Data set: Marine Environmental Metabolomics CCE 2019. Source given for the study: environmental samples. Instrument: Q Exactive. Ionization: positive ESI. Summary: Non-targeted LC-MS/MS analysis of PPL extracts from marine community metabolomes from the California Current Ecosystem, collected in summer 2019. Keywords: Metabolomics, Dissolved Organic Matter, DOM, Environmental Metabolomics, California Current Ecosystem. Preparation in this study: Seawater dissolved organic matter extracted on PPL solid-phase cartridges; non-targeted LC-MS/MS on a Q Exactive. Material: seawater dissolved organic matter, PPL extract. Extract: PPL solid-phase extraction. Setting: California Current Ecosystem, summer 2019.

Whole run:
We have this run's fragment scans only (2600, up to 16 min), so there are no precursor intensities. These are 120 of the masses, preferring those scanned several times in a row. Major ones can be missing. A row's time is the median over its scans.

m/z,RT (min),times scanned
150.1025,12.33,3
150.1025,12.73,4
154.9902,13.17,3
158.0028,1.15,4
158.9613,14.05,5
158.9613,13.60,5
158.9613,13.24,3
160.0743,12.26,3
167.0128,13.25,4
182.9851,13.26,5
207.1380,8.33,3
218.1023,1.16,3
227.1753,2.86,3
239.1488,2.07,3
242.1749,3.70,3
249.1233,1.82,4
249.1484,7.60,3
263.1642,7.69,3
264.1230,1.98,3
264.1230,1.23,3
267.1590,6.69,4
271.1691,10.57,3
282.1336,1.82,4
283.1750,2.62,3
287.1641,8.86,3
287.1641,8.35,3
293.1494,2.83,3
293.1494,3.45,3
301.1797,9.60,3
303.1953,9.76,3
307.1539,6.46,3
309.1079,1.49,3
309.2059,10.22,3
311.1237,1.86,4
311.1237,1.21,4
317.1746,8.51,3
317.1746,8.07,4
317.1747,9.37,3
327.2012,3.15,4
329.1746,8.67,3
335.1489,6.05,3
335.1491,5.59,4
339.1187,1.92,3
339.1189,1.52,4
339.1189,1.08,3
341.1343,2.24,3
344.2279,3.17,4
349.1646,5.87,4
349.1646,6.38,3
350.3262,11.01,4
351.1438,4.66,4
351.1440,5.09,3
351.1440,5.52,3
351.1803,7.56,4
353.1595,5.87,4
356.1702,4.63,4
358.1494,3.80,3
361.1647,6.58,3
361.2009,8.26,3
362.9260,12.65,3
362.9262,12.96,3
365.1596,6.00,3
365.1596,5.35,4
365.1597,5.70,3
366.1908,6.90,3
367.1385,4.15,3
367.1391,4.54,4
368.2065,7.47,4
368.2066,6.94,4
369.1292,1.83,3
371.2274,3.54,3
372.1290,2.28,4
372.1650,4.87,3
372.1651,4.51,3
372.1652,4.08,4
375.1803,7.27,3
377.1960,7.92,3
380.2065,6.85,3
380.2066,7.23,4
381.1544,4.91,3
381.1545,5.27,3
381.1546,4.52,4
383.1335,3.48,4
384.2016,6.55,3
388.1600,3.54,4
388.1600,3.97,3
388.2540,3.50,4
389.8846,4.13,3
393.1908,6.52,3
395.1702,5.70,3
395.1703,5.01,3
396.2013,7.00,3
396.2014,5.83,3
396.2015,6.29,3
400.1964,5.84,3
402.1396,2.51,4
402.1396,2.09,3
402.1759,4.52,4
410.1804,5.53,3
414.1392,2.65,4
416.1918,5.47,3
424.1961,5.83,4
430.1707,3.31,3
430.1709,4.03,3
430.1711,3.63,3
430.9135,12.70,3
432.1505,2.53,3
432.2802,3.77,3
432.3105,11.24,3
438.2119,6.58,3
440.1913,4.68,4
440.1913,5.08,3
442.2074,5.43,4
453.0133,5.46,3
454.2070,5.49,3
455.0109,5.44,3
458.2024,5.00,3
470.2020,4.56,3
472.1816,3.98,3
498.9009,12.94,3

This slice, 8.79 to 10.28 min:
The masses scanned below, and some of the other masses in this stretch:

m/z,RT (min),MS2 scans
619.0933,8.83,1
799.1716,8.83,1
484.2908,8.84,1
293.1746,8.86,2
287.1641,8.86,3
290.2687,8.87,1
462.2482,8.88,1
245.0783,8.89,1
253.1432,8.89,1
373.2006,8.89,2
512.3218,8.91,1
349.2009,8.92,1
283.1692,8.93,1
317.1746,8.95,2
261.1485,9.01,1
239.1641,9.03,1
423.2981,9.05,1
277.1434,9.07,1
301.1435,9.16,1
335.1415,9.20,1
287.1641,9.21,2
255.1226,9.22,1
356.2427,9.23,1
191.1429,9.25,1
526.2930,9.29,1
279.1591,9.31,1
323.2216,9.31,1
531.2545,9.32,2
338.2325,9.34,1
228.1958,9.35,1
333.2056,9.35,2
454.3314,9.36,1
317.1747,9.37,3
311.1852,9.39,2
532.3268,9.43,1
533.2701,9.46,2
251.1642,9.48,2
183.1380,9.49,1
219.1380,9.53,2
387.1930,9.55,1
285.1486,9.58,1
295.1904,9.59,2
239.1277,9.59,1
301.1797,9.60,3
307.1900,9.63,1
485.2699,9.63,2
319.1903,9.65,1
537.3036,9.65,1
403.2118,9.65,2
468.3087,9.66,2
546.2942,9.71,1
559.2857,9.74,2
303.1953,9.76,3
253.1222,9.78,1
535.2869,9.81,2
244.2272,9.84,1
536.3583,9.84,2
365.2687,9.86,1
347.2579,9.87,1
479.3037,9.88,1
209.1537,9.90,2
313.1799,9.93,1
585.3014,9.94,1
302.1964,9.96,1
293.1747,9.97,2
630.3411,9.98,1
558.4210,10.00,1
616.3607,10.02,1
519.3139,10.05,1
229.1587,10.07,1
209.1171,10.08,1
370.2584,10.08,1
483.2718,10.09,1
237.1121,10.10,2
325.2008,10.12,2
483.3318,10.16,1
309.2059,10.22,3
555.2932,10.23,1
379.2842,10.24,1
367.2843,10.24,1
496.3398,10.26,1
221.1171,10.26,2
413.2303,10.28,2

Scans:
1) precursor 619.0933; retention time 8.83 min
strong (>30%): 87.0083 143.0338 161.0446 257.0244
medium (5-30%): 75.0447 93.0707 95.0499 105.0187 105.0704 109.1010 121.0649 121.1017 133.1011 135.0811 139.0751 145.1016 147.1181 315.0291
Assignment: Fragments with one fitting formula: 135.0811 C9H11O+, 121.0649 C8H9O+, 109.1010 C8H13+, 105.0704 C8H9+, 105.0187 C3H5O4+, 95.0499 C6H7O+, 87.0083 C3H3O3+, 75.0447 C3H7O2+. No confident formula. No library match.

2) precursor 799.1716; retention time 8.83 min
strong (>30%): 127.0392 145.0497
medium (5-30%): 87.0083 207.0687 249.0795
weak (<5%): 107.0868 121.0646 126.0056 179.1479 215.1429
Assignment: Fragments with one fitting formula: 145.0497 C6H9O4+, 127.0392 C6H7O3+, 87.0083 C3H3O3+. No confident formula. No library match.

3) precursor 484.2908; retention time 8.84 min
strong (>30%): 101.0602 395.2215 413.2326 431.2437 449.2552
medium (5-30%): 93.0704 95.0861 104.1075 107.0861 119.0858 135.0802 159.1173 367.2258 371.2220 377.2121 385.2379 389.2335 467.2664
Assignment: Ion C25H42NO8+, likely [M+NH4]+ of C25H38O8; structure open.
Peaks:
- 93.0704 C7H9+
- 95.0861 C7H11+
- 101.0602 C5H9O2+
- 107.0861 C8H11+
- 119.0858 C9H11+
- 135.0802 C9H11O+
- 159.1173 C12H15+
- 371.2220 C23H31O4+
- 385.2379 C24H33O4+
- 389.2335 C23H33O5+
- 413.2326 C25H33O5+
- 431.2437 C25H35O6+ (2 H2O + NH3 lost)
- 449.2552 C25H37O7+ (H2O + NH3 lost)
- 467.2664 C25H39O8+ (NH3 lost)

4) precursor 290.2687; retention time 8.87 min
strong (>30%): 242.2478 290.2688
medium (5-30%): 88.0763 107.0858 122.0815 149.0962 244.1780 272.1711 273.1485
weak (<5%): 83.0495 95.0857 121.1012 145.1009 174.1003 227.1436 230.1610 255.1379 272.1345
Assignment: Best ion formula, uncertain: C16H36NO3+.
Peaks:
- 83.0495 C5H7O+
- 88.0763 C4H10NO+
- 95.0857 C7H11+
- 107.0858 C8H11+
- 122.0815 C4H12NO3+ (C12H24 lost)
- 242.2478 C15H32NO+ (CH4O2 lost)
- 290.2688 C16H36NO3+ precursor

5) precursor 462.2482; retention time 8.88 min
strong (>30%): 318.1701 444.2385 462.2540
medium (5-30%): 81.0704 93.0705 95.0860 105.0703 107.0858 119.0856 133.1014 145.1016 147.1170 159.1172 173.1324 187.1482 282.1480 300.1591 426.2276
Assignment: Neutral losses: H2O to 444.2385, 2 H2O to 426.2276. Fragments with one fitting formula: 159.1172 C12H15+, 147.1170 C11H15+, 119.0856 C9H11+, 107.0858 C8H11+, 105.0703 C8H9+, 95.0860 C7H11+, 93.0705 C7H9+, 81.0704 C6H9+. No confident formula. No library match.

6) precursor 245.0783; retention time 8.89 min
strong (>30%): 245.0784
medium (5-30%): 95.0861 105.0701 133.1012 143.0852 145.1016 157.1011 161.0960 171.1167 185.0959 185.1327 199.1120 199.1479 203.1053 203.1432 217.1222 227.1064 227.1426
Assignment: Best ion formula, uncertain: C12H14NaO4+.

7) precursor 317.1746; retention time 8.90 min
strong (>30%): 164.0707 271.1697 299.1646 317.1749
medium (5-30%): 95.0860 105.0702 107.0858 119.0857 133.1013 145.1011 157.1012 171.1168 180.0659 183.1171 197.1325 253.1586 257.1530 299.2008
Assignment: Ion C19H25O4+, likely [M+H]+ of C19H24O4; structure open.
Peaks:
- 95.0860 C7H11+
- 105.0702 C8H9+
- 107.0858 C8H11+
- 119.0857 C9H11+ (C10H14O4 lost)
- 171.1168 C13H15+ (C6H10O4 lost)
- 183.1171 C14H15+ (C5H10O4 lost)
- 197.1325 C15H17+ (C4H8O4 lost)
- 253.1586 C18H21O+ (CH2O2 + H2O lost)
- 271.1697 C18H23O2+ (CH2O2 lost)
- 299.1646 C19H23O3+ (H2O lost)
- 317.1749 C19H25O4+ precursor

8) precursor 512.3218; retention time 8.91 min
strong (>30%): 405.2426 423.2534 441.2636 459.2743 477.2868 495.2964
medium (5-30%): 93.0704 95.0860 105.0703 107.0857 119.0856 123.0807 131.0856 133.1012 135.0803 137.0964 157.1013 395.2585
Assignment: Ion formula C27H46NO8+; adduct and structure open.
Peaks:
- 93.0704 C7H9+
- 95.0860 C7H11+
- 105.0703 C8H9+
- 107.0857 C8H11+
- 119.0856 C9H11+
- 123.0807 C8H11O+
- 131.0856 C10H11+
- 135.0803 C9H11O+
- 137.0964 C9H13O+
- 395.2585 C26H35O3+
- 423.2534 C27H35O4+
- 441.2636 C27H37O5+
- 459.2743 C27H39O6+ (2 H2O + NH3 lost)
- 477.2868 C27H41O7+ (H2O + NH3 lost)
- 495.2964 C27H43O8+ (NH3 lost)

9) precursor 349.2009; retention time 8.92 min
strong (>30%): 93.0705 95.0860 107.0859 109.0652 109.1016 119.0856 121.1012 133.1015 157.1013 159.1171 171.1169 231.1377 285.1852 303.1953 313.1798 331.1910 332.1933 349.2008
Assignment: Ion C20H29O5+, likely [M+H]+ of C20H28O5; structure open.
Peaks:
- 93.0705 C7H9+
- 95.0860 C7H11+
- 107.0859 C8H11+
- 109.0652 C7H9O+
- 109.1016 C8H13+
- 119.0856 C9H11+
- 159.1171 C12H15+ (C8H14O5 lost)
- 171.1169 C13H15+ (C7H14O5 lost)
- 231.1377 C15H19O2+ (C5H10O3 lost)
- 285.1852 C19H25O2+ (CH2O2 + H2O lost)
- 313.1798 C20H25O3+ (2 H2O lost)
- 331.1910 C20H27O4+ (H2O lost)
- 349.2008 C20H29O5+ precursor

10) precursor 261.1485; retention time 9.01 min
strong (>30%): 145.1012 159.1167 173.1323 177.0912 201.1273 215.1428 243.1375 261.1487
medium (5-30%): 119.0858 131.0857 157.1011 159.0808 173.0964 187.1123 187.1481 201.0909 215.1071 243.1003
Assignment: Ion formula C16H21O3+; adduct and structure open.
Peaks:
- 119.0858 C9H11+ (C7H10O3 lost)
- 131.0857 C10H11+ (C6H10O3 lost)
- 159.0808 C11H11O+ (C5H10O2 lost)
- 159.1167 C12H15+ (C4H6O3 lost)
- 173.0964 C12H13O+ (C4H8O2 lost)
- 173.1323 C13H17+ (C3H4O3 lost)
- 177.0912 C11H13O2+ (C5H8O lost)
- 187.1123 C13H15O+ (C3H6O2 lost)
- 187.1481 C14H19+ (C2H2O3 lost)
- 201.0909 C13H13O2+ (C3H8O lost)
- 201.1273 C14H17O+ (C2H4O2 lost)
- 215.1071 C14H15O2+ (C2H6O lost)
- 215.1428 C15H19O+ (CH2O2 lost)
- 261.1487 C16H21O3+ precursor

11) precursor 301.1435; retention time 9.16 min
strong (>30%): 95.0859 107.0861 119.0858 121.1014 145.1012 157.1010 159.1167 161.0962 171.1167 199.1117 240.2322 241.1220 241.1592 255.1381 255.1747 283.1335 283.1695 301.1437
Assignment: Ion formula C18H21O4+; adduct and structure open.
Peaks:
- 95.0859 C7H11+
- 107.0861 C8H11+ (C10H10O4 lost)
- 119.0858 C9H11+ (C9H10O4 lost)
- 159.1167 C12H15+ (C6H6O4 lost)
- 171.1167 C13H15+ (C5H6O4 lost)
- 199.1117 C14H15O+ (C4H6O3 lost)
- 255.1381 C17H19O2+ (CH2O2 lost)
- 283.1335 C18H19O3+ (H2O lost)
- 301.1437 C18H21O4+ precursor

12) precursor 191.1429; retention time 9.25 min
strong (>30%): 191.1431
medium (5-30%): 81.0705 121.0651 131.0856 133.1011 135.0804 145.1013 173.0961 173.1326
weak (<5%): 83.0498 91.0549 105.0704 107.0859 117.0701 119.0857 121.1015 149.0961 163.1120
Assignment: Ion formula C13H19O+; adduct and structure open.
Peaks:
- 81.0705 C6H9+ (C7H10O lost)
- 83.0498 C5H7O+ (C8H12 lost)
- 91.0549 C7H7+ (C6H12O lost)
- 105.0704 C8H9+ (C5H10O lost)
- 107.0859 C8H11+ (C5H8O lost)
- 117.0701 C9H9+ (C4H10O lost)
- 119.0857 C9H11+ (C4H8O lost)
- 121.0651 C8H9O+ (C5H10 lost)
- 131.0856 C10H11+ (C3H8O lost)
- 135.0804 C9H11O+ (C4H8 lost)
- 149.0961 C10H13O+ (C3H6 lost)
- 163.1120 C11H15O+ (C2H4 lost)
- 173.1326 C13H17+ (H2O lost)
- 191.1431 C13H19O+ precursor

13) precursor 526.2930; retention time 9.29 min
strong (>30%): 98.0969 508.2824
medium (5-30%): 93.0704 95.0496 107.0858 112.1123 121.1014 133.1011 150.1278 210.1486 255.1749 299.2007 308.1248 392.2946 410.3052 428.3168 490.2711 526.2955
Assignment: Ion C27H45NO7P+, likely [M+H]+ of C27H44NO7P; structure open.
Peaks:
- 93.0704 C7H9+
- 95.0496 C6H7O+
- 98.0969 C6H12N+
- 107.0858 C8H11+
- 112.1123 C7H14N+
- 150.1278 C10H16N+
- 210.1486 C12H20NO2+
- 255.1749 C18H23O+
- 299.2007 C20H27O2+
- 428.3168 C27H42NO3+ (H3PO4 lost)
- 508.2824 C27H43NO6P+ (H2O lost)
- 526.2955 C27H45NO7P+ precursor

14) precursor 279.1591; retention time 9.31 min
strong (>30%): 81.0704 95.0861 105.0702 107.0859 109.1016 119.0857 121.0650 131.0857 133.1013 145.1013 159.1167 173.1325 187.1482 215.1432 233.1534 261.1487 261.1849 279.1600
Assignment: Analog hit: Burrodin | C=C1C(=O)OC2CC(C)C3C(O)CC(=O)C3(C)CC12 | [M+H]+ | delta +14.0157 | +CH2. Ion C16H23O4+, neutral C16H22O4. The formula is firmer than the structure.
Peaks:
- 81.0704 C6H9+ (C10H14O4 lost)
- 95.0861 C7H11+ (C9H12O4 lost)
- 105.0702 C8H9+ (C8H14O4 lost)
- 107.0859 C8H11+ (C8H12O4 lost)
- 109.1016 C8H13+ (C8H10O4 lost)
- 119.0857 C9H11+ (C7H12O4 lost)
- 121.0650 C8H9O+ (C8H14O3 lost)
- 131.0857 C10H11+ (C6H12O4 lost)
- 159.1167 C12H15+ (C4H8O4 lost)
- 173.1325 C13H17+ (C3H6O4 lost)
- 187.1482 C14H19+ (C2H4O4 lost)
- 215.1432 C15H19O+ (CH2O2 + H2O lost)
- 233.1534 C15H21O2+ (CH2O2 lost)
- 261.1487 C16H21O3+ (H2O lost)
- 279.1600 C16H23O4+ precursor

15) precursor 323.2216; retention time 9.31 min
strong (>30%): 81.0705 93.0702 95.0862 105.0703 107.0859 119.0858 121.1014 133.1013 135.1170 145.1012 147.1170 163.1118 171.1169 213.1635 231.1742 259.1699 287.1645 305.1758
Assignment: Ion formula C19H31O4+; adduct and structure open.
Peaks:
- 81.0705 C6H9+
- 93.0702 C7H9+
- 95.0862 C7H11+
- 105.0703 C8H9+
- 107.0859 C8H11+
- 119.0858 C9H11+
- 135.1170 C10H15+ (C9H16O4 lost)
- 147.1170 C11H15+ (C8H16O4 lost)
- 163.1118 C11H15O+ (C8H16O3 lost)
- 171.1169 C13H15+
- 213.1635 C16H21+
- 231.1742 C16H23O+ (C3H8O3 lost)
- 259.1699 C17H23O2+

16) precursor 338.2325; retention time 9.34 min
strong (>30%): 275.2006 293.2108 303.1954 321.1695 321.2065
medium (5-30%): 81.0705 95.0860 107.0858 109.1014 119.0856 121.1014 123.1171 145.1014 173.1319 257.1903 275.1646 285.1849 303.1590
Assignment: Ion C19H32NO4+, likely [M+NH4]+ of C19H28O4; structure open.
Peaks:
- 81.0705 C6H9+
- 95.0860 C7H11+
- 107.0858 C8H11+
- 109.1014 C8H13+
- 119.0856 C9H11+
- 123.1171 C9H15+
- 257.1903 C18H25O+
- 275.1646 C17H23O3+
- 275.2006 C18H27O2+ (CH5NO2 lost)
- 285.1849 C19H25O2+ (2 H2O + NH3 lost)
- 321.2065 C19H29O4+ (NH3 lost)

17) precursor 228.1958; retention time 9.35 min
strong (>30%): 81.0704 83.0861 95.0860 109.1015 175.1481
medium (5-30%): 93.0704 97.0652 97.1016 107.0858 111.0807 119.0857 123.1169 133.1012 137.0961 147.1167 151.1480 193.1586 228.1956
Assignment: Ion formula C13H26NO2+; adduct and structure open. Class: Fatty Acyls.
Peaks:
- 81.0704 C6H9+ (C7H17NO2 lost)
- 83.0861 C6H11+ (C7H15NO2 lost)
- 93.0704 C7H9+
- 95.0860 C7H11+ (C6H15NO2 lost)
- 97.0652 C6H9O+ (C7H17NO lost)
- 97.1016 C7H13+ (C6H13NO2 lost)
- 107.0858 C8H11+
- 109.1015 C8H13+ (C5H13NO2 lost)
- 111.0807 C7H11O+ (C6H15NO lost)
- 119.0857 C9H11+
- 123.1169 C9H15+ (C4H11NO2 lost)
- 147.1167 C11H15+
- 151.1480 C11H19+ (C2H7NO2 lost)
- 175.1481 C13H19+ (2 H2O + NH3 lost)
- 193.1586 C13H21O+ (H2O + NH3 lost)
- 228.1956 C13H26NO2+ precursor

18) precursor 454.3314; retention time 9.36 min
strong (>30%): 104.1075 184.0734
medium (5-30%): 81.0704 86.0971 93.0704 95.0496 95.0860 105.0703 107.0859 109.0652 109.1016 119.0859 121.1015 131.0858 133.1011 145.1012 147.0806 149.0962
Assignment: Fragments with one fitting formula: 149.0962 C10H13O+, 147.0806 C10H11O+, 131.0858 C10H11+, 119.0859 C9H11+, 109.1016 C8H13+, 109.0652 C7H9O+, 107.0859 C8H11+, 105.0703 C8H9+, 104.1075 C5H14NO+, 95.0860 C7H11+, 95.0496 C6H7O+, 93.0704 C7H9+, 86.0971 C5H12N+, 81.0704 C6H9+. Possible markers: 104.1075 (choline). No confident formula. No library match.

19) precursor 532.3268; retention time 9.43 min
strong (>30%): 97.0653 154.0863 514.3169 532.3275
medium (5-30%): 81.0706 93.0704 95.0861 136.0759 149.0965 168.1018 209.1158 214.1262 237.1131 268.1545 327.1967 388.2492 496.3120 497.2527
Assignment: Ion C30H46NO7+, likely [M+H]+ of C30H45NO7; structure open.
Peaks:
- 81.0706 C6H9+
- 93.0704 C7H9+
- 95.0861 C7H11+
- 97.0653 C6H9O+
- 136.0759 C8H10NO+
- 149.0965 C10H13O+
- 154.0863 C8H12NO2+
- 168.1018 C9H14NO2+
- 237.1131 C13H17O4+
- 268.1545 C14H22NO4+
- 327.1967 C21H27O3+
- 388.2492 C23H34NO4+ (C7H12O3 lost)
- 514.3169 C30H44NO6+ (H2O lost)
- 532.3275 C30H46NO7+ precursor

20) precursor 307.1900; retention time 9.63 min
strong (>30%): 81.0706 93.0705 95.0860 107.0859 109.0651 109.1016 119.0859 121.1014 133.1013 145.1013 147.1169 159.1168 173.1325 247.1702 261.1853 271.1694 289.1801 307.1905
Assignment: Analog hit: artemisinin | CC1CCC2C(C)C(=O)OC3OC4(C)CCC1C32OO4 | [M+H-H2O]+ | delta +42.0470 | +C3H6. Ion formula C18H27O4+. The link is tentative.
Peaks:
- 81.0706 C6H9+
- 93.0705 C7H9+
- 95.0860 C7H11+
- 107.0859 C8H11+
- 109.0651 C7H9O+ (C11H18O3 lost)
- 109.1016 C8H13+ (C10H14O4 lost)
- 119.0859 C9H11+ (C9H16O4 lost)
- 147.1169 C11H15+ (C7H12O4 lost)
- 159.1168 C12H15+ (C6H12O4 lost)
- 173.1325 C13H17+ (C5H10O4 lost)
- 247.1702 C16H23O2+ (C2H4O2 lost)
- 261.1853 C17H25O2+ (CH2O2 lost)
- 271.1694 C18H23O2+ (2 H2O lost)
- 289.1801 C18H25O3+ (H2O lost)
- 307.1905 C18H27O4+ precursor

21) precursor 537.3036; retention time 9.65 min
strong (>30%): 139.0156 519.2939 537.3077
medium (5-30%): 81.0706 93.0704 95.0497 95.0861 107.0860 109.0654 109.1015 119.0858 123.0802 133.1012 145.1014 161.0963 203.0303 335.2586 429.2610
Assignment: Ion C27H46NaO9+, likely [M+Na]+ of C27H46O9; structure open.
Peaks:
- 81.0706 C6H9+
- 93.0704 C7H9+
- 95.0497 C6H7O+
- 95.0861 C7H11+
- 107.0860 C8H11+
- 109.0654 C7H9O+
- 109.1015 C8H13+
- 119.0858 C9H11+
- 123.0802 C8H11O+
- 335.2586 C21H35O3+
- 519.2939 C27H44NaO8+ (H2O lost)
- 537.3077 C27H46NaO9+ precursor

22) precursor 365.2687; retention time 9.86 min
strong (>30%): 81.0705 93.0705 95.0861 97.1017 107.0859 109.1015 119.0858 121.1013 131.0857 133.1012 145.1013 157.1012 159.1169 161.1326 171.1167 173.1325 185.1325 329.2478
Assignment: Ion C22H37O4+, likely [M+H]+ of C22H36O4; structure open.
Peaks:
- 81.0705 C6H9+
- 93.0705 C7H9+
- 95.0861 C7H11+
- 97.1017 C7H13+
- 107.0859 C8H11+
- 109.1015 C8H13+
- 119.0858 C9H11+
- 131.0857 C10H11+
- 159.1169 C12H15+
- 161.1326 C12H17+
- 171.1167 C13H15+
- 173.1325 C13H17+ (C9H20O4 lost)
- 185.1325 C14H17+
- 329.2478 C22H33O2+ (2 H2O lost)

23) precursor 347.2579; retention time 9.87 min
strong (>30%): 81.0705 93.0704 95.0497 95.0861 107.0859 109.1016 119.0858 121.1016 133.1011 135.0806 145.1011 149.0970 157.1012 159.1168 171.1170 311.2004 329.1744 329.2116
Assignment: Ion C22H35O3+, likely [M+H]+ of C22H34O3; structure open.
Peaks:
- 81.0705 C6H9+
- 93.0704 C7H9+
- 95.0497 C6H7O+
- 95.0861 C7H11+
- 107.0859 C8H11+
- 109.1016 C8H13+
- 119.0858 C9H11+
- 135.0806 C9H11O+
- 149.0970 C10H13O+ (C12H22O2 lost)
- 159.1168 C12H15+ (C10H20O3 lost)
- 171.1170 C13H15+ (C9H20O3 lost)

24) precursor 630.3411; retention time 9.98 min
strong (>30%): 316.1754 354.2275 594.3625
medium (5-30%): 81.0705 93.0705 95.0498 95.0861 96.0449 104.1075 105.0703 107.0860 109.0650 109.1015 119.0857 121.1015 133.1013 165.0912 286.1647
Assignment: Fragments with one fitting formula: 119.0857 C9H11+, 109.1015 C8H13+, 109.0650 C7H9O+, 107.0860 C8H11+, 105.0703 C8H9+, 104.1075 C5H14NO+, 96.0449 C5H6NO+, 95.0861 C7H11+, 95.0498 C6H7O+, 93.0705 C7H9+, 81.0705 C6H9+. Possible markers: 104.1075 (choline). No confident formula. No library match.

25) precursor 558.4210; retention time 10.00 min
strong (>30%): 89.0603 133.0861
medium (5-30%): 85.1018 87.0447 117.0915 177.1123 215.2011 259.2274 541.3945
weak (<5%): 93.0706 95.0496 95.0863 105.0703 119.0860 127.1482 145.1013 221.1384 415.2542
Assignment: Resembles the [M+NH4]+ spectrum of Polidocanol (CCCCCCCCCCCCOCCOCCOCCOCCOCCOCCOCCOCCOCCO, m/z 600.4681); the precursor differs by -C3H6. That gives C27H56O10 ([M+NH4]+). Treat the relationship as a lead only.
Peaks:
- 85.1018 C6H13+
- 87.0447 C4H7O2+
- 89.0603 C4H9O2+
- 117.0915 C6H13O2+
- 127.1482 C9H19+
- 177.1123 C8H17O4+
- 215.2011 C13H27O2+
- 221.1384 C10H21O5+
- 259.2274 C15H31O3+
- 415.2542 C18H39O10+ (C9H21N lost)

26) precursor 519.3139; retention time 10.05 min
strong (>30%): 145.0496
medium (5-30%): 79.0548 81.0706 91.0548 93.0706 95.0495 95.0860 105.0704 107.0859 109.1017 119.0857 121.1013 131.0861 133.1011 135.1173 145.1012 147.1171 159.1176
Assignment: Ranked ion formulas (unconfirmed): C30H47O5S+, score 0.85. If C30H47O5S+: fragments: 159.1176 C12H15+, 147.1171 C11H15+, 145.0496 C6H9O4+, 135.1173 C10H15+, 131.0861 C10H11+, 119.0857 C9H11+, 109.1017 C8H13+, 107.0859 C8H11+, 105.0704 C8H9+, 95.0860 C7H11+, 95.0495 C6H7O+, 93.0706 C7H9+, 91.0548 C7H7+, 81.0706 C6H9+, 79.0548 C6H7+. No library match.

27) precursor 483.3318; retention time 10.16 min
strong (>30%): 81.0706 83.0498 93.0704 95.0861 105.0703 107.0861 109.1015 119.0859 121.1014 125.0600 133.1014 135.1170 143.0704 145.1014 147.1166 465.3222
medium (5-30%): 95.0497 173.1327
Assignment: Ion formula C27H47O7+; adduct and structure open.
Peaks:
- 81.0706 C6H9+
- 83.0498 C5H7O+
- 93.0704 C7H9+
- 95.0497 C6H7O+
- 95.0861 C7H11+
- 105.0703 C8H9+
- 107.0861 C8H11+
- 109.1015 C8H13+
- 119.0859 C9H11+
- 125.0600 C7H9O2+
- 135.1170 C10H15+
- 143.0704 C7H11O3+
- 147.1166 C11H15+
- 173.1327 C13H17+
- 465.3222 C27H45O6+ (H2O lost)

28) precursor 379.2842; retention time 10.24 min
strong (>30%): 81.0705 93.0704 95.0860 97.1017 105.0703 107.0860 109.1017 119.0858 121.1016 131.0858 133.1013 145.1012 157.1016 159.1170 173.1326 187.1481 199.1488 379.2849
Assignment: Ion C23H39O4+, likely [M+H]+ of C23H38O4; structure open.
Peaks:
- 81.0705 C6H9+
- 93.0704 C7H9+
- 95.0860 C7H11+
- 97.1017 C7H13+
- 105.0703 C8H9+
- 107.0860 C8H11+
- 109.1017 C8H13+
- 119.0858 C9H11+
- 131.0858 C10H11+
- 159.1170 C12H15+
- 173.1326 C13H17+
- 187.1481 C14H19+ (C9H20O4 lost)
- 199.1488 C15H19+
- 379.2849 C23H39O4+ precursor
Ranked candidates for C23H38O4 [M+H]+:
- Meteneprost, C=C1CC(O)C(C=CC(O)C(C)(C)CCCC)C1CC=CCCCC(=O)O (45%)
- Trimoprostil, CCCCC(C)(C)C(O)C=CC1C(C)CC(=O)C1CC=CCCCC(=O)O (7%)
- CC=C(C)C(O)C(C)C=C(C)C(O)C(C)C=C(C)C(O)C(C)C=C(C)C=O (4%)
- something else (44%)

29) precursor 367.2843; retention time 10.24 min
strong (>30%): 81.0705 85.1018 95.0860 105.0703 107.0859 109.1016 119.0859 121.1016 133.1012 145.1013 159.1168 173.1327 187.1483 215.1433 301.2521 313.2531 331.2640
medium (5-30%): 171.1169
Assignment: Ion formula C22H39O4+; adduct and structure open.
Peaks:
- 81.0705 C6H9+
- 85.1018 C6H13+
- 95.0860 C7H11+
- 105.0703 C8H9+
- 107.0859 C8H11+
- 109.1016 C8H13+
- 119.0859 C9H11+
- 159.1168 C12H15+
- 171.1169 C13H15+
- 173.1327 C13H17+
- 187.1483 C14H19+
- 313.2531 C22H33O+ (3 H2O lost)
- 331.2640 C22H35O2+ (2 H2O lost)

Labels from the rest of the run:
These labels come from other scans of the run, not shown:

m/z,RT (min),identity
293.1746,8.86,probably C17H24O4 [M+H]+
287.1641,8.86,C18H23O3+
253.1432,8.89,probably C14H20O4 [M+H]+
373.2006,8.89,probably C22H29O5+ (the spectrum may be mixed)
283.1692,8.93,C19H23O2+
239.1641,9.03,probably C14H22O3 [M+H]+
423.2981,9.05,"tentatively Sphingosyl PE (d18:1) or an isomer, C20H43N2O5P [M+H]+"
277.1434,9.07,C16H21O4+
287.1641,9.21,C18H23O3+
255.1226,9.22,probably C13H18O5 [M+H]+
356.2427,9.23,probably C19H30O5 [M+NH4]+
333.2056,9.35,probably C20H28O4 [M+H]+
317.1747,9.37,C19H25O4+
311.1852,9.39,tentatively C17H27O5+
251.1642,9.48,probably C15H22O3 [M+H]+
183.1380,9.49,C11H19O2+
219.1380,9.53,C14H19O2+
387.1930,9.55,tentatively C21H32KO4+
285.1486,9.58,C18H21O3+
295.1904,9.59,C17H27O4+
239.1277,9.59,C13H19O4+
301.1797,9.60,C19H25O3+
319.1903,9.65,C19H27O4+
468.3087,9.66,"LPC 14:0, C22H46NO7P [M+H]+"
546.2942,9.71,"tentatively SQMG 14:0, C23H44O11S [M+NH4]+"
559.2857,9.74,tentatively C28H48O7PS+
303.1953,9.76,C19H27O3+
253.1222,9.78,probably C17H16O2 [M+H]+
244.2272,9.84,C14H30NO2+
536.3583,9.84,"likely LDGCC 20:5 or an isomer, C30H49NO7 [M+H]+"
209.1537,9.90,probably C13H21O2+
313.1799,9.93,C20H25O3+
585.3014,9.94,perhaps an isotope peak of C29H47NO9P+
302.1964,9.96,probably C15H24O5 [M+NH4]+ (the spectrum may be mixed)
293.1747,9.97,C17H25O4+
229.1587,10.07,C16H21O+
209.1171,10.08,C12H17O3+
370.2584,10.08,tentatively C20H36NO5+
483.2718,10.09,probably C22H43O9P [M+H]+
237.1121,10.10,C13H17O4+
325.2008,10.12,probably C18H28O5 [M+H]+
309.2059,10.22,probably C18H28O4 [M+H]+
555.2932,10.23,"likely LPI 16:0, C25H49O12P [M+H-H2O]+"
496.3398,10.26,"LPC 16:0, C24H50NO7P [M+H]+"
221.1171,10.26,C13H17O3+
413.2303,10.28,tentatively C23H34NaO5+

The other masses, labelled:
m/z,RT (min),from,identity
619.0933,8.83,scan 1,unknown
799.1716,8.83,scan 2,unknown
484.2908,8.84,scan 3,probably C25H38O8 [M+NH4]+
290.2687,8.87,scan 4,tentatively C16H36NO3+
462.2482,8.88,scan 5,unknown
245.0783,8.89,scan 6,tentatively C12H14NaO4+
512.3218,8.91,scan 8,C27H46NO8+
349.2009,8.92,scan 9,probably C20H28O5 [M+H]+
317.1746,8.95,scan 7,probably C19H24O4 [M+H]+
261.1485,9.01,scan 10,C16H21O3+
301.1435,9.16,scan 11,C18H21O4+
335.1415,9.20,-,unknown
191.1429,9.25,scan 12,C13H19O+
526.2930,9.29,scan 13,probably C27H44NO7P [M+H]+
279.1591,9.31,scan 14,probably C16H22O4 [M+H]+
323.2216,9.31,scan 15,C19H31O4+
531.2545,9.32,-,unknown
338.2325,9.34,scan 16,probably C19H28O4 [M+NH4]+
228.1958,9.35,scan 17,C13H26NO2+
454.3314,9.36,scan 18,unknown
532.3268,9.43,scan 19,probably C30H45NO7 [M+H]+
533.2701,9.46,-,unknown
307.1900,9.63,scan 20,C18H27O4+
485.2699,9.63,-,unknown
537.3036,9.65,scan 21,probably C27H46O9 [M+Na]+
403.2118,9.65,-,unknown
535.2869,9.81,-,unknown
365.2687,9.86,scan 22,probably C22H36O4 [M+H]+
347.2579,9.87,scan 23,probably C22H34O3 [M+H]+
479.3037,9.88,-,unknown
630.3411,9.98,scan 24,unknown
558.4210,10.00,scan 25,probably C27H56O10 [M+NH4]+
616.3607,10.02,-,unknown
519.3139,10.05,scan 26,unknown
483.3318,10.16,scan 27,C27H47O7+
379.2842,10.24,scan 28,probably C23H38O4 [M+H]+
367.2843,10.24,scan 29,C22H39O4+